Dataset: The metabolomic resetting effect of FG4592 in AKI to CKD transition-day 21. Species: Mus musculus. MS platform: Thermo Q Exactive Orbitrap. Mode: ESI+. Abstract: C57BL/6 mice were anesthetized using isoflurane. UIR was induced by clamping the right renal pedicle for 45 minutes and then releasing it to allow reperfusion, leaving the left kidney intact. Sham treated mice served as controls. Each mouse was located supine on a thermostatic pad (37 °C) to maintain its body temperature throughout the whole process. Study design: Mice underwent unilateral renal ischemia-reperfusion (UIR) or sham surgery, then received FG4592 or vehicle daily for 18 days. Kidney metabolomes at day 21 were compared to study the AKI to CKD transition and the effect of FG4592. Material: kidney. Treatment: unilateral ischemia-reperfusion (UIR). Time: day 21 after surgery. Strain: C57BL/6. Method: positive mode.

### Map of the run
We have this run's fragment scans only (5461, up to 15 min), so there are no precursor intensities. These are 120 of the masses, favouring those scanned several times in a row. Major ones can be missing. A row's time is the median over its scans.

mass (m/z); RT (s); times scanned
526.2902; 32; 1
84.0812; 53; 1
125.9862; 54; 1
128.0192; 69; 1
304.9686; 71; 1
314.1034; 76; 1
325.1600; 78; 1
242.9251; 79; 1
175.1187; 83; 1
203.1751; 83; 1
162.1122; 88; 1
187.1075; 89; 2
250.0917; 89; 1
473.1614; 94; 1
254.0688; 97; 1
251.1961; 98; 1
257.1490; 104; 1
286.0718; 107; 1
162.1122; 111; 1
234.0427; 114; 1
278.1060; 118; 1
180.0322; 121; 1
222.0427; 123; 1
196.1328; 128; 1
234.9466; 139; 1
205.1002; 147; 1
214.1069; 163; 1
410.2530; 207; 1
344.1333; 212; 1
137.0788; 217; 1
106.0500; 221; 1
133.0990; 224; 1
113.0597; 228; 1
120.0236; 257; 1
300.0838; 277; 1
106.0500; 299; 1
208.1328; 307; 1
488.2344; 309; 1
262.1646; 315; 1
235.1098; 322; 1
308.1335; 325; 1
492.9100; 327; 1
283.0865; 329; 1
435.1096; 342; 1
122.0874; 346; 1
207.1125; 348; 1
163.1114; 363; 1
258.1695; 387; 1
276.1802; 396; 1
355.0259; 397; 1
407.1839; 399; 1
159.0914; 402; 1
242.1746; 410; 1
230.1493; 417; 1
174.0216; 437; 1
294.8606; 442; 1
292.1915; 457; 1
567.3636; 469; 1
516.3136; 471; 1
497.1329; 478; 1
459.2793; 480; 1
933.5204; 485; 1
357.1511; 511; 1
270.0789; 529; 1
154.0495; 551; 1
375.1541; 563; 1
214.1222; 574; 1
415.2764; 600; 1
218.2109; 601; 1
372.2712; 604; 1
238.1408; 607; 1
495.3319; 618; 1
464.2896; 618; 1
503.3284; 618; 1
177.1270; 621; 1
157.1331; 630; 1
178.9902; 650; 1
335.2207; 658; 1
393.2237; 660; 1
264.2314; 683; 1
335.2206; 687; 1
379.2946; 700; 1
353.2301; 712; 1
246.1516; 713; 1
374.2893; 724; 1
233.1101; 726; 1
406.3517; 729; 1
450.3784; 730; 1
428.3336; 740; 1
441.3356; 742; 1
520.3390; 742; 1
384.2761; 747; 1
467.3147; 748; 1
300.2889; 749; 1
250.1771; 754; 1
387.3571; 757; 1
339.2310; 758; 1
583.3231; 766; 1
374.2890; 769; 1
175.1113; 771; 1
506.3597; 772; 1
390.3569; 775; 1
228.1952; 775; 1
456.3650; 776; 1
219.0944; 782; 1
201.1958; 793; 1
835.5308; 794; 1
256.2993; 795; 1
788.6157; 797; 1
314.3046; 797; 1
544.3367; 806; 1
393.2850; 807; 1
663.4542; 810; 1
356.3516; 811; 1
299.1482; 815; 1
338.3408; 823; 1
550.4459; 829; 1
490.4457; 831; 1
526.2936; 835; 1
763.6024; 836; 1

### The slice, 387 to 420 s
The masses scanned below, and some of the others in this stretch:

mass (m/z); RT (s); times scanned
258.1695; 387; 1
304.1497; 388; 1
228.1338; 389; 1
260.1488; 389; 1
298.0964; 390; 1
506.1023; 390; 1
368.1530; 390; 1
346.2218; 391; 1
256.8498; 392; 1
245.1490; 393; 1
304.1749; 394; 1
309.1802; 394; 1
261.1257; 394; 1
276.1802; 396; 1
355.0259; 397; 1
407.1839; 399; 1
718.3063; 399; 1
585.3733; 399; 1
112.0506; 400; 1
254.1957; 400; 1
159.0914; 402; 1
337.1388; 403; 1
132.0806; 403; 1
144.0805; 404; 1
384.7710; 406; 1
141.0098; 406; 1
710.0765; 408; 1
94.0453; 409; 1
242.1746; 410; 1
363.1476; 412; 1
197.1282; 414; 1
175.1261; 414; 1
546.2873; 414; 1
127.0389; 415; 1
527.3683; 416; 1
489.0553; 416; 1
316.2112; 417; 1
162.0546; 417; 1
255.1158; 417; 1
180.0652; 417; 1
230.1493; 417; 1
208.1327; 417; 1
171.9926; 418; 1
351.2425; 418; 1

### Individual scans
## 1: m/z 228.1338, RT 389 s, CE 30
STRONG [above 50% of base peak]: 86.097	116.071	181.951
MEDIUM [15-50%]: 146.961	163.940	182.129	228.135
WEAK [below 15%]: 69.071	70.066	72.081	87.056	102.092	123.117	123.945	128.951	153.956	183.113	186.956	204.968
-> Ion C10H18N3O3+, likely [M+H]+ of C10H17N3O3; structure open. The spectrum may be mixed.
Annotated peaks: 228.135: C10H18N3O3+ (precursor); 183.113: C9H15N2O2+; 182.129: C9H16N3O+; 123.117: C9H15+; 116.071: C5H10NO2+; 102.092: C5H12NO+; 87.056: C3H7N2O+; 86.097: C5H12N+; 72.081: C4H10N+; 70.066: C4H8N+; 69.071: C5H9+
Chance of each structure for C10H17N3O3 [M+H]+: CCC(C)C(NC(=O)C=CC(=N)N)C(=O)O (in silico) 0.19; not listed 0.81

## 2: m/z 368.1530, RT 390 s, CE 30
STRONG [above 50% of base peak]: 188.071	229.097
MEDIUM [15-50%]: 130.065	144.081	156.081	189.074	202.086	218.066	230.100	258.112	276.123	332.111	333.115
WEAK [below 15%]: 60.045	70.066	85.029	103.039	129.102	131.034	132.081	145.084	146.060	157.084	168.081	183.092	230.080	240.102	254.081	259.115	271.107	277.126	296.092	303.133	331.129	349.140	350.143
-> [M+H]+ of C17H22N2O7; probably 1-beta-D-Glucopyranosyl-L-tryptophan, NC(Cc1cn(C2OC(CO)C(O)C(O)C2O)c2ccccc12)C(=O)O or a near isomer. What was isolated is the M+1 isotope of that ion.

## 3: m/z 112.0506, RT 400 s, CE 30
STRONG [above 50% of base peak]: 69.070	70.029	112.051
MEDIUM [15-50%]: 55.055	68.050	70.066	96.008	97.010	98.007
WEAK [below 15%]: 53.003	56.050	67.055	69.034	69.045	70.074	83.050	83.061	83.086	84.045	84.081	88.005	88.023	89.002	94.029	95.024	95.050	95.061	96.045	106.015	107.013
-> Best ion formula, uncertain: C4H6N3O+. This spectrum alone may not be enough to confirm it. The spectrum may be mixed.

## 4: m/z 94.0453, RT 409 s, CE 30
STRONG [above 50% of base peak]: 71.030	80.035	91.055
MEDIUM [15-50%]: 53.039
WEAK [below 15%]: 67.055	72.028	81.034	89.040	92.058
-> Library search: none. Formula: undetermined.

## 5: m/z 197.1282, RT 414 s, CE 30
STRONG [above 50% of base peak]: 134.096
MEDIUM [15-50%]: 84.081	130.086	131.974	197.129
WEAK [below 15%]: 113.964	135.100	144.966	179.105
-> [M+H]+ of C10H16N2O2; best candidate, uncertain: alpha-Amino-1H-pyrrole-1-hexanoic acid, NC(CCCCn1cccc1)C(=O)O.
Annotated peaks: 197.129: C10H17N2O2+ (precursor); 134.096: C9H12N+; 130.086: C6H12NO2+; 84.081: C5H10N+
Chance of each structure for C10H16N2O2 [M+H]+: alpha-Amino-1H-pyrrole-1-hexanoic acid, NC(CCCCn1cccc1)C(=O)O 0.67; not listed 0.33

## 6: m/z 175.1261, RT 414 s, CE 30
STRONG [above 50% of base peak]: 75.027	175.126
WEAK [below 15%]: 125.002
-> Ion C8H19N2S+, likely [M+H]+ of C8H18N2S; structure open.
Annotated peaks: 175.126: C8H19N2S+ (precursor); 75.027: C3H7S+
Chance of each structure for C8H18N2S [M+H]+: N-(2-methylsulfanylethyl)piperidin-4-amine, CSCCNC1CCNCC1 0.39; not listed 0.61

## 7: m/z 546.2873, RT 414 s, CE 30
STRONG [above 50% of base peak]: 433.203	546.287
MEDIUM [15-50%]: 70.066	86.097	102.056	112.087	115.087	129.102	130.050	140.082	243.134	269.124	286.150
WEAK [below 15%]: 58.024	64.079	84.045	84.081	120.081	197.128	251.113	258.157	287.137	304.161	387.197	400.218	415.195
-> Best ion formula, uncertain: C22H40N7O9+.
Annotated peaks: 546.287: C22H40N7O9+ (precursor); 415.195: C16H27N6O7+; 286.150: C10H24NO8+; 258.157: C10H20N5O3+; 251.113: C10H19O7+; 243.134: C11H19N2O4+; 197.128: C10H17N2O2+; 140.082: C6H10N3O+; 130.050: C5H8NO3+; 129.102: C6H13N2O+; 120.081: C8H10N+; 115.087: C5H11N2O+; 112.087: C5H10N3+; 102.056: C4H8NO2+; 86.097: C5H12N+; 84.081: C5H10N+; 84.045: C4H6NO+; 70.066: C4H8N+

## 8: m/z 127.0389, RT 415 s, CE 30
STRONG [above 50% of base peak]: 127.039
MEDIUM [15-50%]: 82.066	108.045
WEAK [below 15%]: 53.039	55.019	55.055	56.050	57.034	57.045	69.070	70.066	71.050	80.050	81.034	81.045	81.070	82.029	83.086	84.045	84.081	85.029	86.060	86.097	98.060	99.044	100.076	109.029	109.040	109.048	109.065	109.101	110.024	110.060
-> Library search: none. Formula: undetermined. Precursor loses H2O to 109.029, CO to 99.044, CH2O2 to 81.034, C2H2O3 to 53.039. Low-mass fragments fit 109.029 C6H5O2+, 99.044 C5H7O2+, 82.029 C4H4NO+, 81.045 C4H5N2+, 81.034 C5H5O+, 71.050 C4H7O+.

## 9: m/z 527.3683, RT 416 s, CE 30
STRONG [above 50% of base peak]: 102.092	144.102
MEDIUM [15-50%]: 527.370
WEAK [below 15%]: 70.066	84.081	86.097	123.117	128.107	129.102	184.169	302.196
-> Ion C28H51N2O7+, likely [M+H]+ of C28H50N2O7; structure open.
Annotated peaks: 527.370: C28H51N2O7+ (precursor); 302.196: C15H28NO5+; 184.169: C11H22NO+; 144.102: C7H14NO2+; 129.102: C6H13N2O+; 128.107: C7H14NO+; 123.117: C9H15+; 102.092: C5H12NO+; 86.097: C5H12N+; 84.081: C5H10N+; 70.066: C4H8N+
Chance of each structure for C28H50N2O7 [M+H]+: CC(=O)OCCN1C(C)(C)CC(OC(=O)CCC(=O)OC2CC(C)(C)N(CCO)C(C)(C)C2)CC1(C)C (in silico) 0.13; not listed 0.87

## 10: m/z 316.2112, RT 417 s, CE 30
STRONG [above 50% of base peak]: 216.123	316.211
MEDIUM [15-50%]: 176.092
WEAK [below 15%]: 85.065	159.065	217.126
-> [M+H]+ of C16H29NO5; best candidate, uncertain: COC(=O)CCC(=O)OCCN1C(C)(C)CC(O)CC1(C)C.
Annotated peaks: 316.211: C16H30NO5+ (precursor); 216.123: C10H18NO4+; 176.092: C7H14NO4+; 159.065: C7H11O4+; 85.065: C5H9O+
Chance of each structure for C16H29NO5 [M+H]+: COC(=O)CCC(=O)OCCN1C(C)(C)CC(O)CC1(C)C 0.65; C=C(CC(=O)OC)OOCCN1C(C)(C)CC(O)CC1(C)C 0.06; COC(=O)CCC(=O)OCCN1C(C)(C)CCC(O)C1(C)C 0.03; not listed 0.26

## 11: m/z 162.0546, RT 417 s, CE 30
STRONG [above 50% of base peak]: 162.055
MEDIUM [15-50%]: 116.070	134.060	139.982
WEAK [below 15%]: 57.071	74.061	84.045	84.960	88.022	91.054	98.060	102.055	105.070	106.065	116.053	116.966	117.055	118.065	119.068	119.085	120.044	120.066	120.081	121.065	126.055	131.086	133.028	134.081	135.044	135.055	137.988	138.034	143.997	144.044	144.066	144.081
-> Ion C9H8NO2+, likely [M+H]+ of C9H7NO2; structure open.

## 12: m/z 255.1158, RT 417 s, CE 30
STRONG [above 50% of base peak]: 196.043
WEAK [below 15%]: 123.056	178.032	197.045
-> Ion C12H19N2O2S+, likely [M]+ of C12H19N2O2S; structure open.
Annotated peaks: 196.043: C9H10NO2S+; 178.032: C9H8NOS+; 123.056: C6H7N2O+
Chance of each structure for C12H19N2O2S [M]+: C[N+](C)(C)CC(O)CC(=O)Sc1ccccn1 (in silico) 0.15; not listed 0.85

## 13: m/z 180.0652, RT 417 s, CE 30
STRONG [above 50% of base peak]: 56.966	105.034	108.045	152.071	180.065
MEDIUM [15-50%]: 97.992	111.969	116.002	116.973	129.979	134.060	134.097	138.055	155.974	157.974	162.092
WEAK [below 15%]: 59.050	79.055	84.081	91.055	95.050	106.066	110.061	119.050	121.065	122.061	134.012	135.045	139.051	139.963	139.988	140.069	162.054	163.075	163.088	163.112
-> Ion C9H10NO3+, likely [M+H]+ of C9H9NO3; structure open.

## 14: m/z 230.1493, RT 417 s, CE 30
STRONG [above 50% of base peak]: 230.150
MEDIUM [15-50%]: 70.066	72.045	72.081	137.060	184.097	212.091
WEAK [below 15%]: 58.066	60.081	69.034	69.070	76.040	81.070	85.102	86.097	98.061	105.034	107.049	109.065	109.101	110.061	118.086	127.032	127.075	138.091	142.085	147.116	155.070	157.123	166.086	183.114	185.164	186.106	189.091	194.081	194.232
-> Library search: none. Candidate ion formulas, none certain: C10H20N3O3+, score 0.36. Low-mass fragments fit 157.123 C9H17O2+, 155.070 C8H11O3+, 138.091 C8H12NO+, 127.075 C7H11O2+, 118.086 C5H12NO2+, 110.061 C6H8NO+, 109.065 C7H9O+, 98.061 C5H8NO+, 86.097 C5H12N+, 81.070 C6H9+, 72.081 C4H10N+, 72.045 C3H6NO+, 70.066 C4H8N+, 69.070 C5H9+, 69.034 C4H5O+, 60.081 C3H10N+.

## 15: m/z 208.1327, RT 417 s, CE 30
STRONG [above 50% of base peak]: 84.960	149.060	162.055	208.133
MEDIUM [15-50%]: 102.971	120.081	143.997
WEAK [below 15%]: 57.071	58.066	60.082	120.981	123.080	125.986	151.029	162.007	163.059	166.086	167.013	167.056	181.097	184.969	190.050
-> Best ion formula, uncertain: C12H18NO2+. Much of the strong signal is not assigned to this ion. The spectrum may be mixed.

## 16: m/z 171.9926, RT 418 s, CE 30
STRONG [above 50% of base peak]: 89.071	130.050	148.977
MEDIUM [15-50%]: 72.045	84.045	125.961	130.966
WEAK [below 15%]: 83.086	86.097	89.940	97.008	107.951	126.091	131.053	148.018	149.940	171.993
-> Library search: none. Formula: undetermined.

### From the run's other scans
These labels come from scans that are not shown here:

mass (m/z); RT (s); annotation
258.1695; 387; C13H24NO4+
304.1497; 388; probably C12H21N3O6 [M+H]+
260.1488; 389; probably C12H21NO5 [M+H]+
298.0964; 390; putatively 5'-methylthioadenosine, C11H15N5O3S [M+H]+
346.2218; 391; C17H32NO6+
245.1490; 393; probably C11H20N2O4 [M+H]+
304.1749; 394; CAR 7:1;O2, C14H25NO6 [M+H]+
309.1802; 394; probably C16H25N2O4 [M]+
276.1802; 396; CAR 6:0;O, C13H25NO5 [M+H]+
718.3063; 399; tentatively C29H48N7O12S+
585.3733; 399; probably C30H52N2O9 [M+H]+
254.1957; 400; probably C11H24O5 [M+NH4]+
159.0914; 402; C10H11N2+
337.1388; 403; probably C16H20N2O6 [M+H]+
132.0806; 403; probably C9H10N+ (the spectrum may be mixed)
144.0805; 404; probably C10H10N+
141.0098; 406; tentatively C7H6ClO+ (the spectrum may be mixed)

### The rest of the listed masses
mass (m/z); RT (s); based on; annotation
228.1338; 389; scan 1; probably C10H17N3O3 [M+H]+ (the spectrum may be mixed)
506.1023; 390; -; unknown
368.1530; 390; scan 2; perhaps an isotope peak of C17H23N2O7+
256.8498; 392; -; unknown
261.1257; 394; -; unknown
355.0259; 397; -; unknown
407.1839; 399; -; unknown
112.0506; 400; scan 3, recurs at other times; tentatively C4H6N3O+ (the spectrum may be mixed) (perhaps background, or a peak's tail)
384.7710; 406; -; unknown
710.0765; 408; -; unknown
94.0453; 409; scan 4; unknown
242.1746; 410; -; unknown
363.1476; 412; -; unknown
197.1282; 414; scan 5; tentatively alpha-Amino-1H-pyrrole-1-hexanoic acid, C10H16N2O2 [M+H]+
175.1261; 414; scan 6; probably C8H18N2S [M+H]+
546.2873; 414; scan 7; tentatively C22H40N7O9+
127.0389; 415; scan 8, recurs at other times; unknown (perhaps background, or a peak's tail)
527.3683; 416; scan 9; probably C28H50N2O7 [M+H]+
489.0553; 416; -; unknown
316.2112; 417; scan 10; tentatively COC(=O)CCC(=O)OCCN1C(C)(C)CC(O)CC1(C)C, C16H29NO5 [M+H]+, usually a lab contaminant
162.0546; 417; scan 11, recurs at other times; probably C9H7NO2 [M+H]+ (perhaps background, or a peak's tail)
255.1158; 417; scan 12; probably C12H19N2O2S [M]+
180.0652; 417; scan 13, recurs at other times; probably C9H9NO3 [M+H]+ (perhaps background, or a peak's tail)
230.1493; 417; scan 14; unknown
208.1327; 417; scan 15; tentatively C12H18NO2+ (the spectrum may be mixed)
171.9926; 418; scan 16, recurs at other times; unknown (perhaps background, or a peak's tail)
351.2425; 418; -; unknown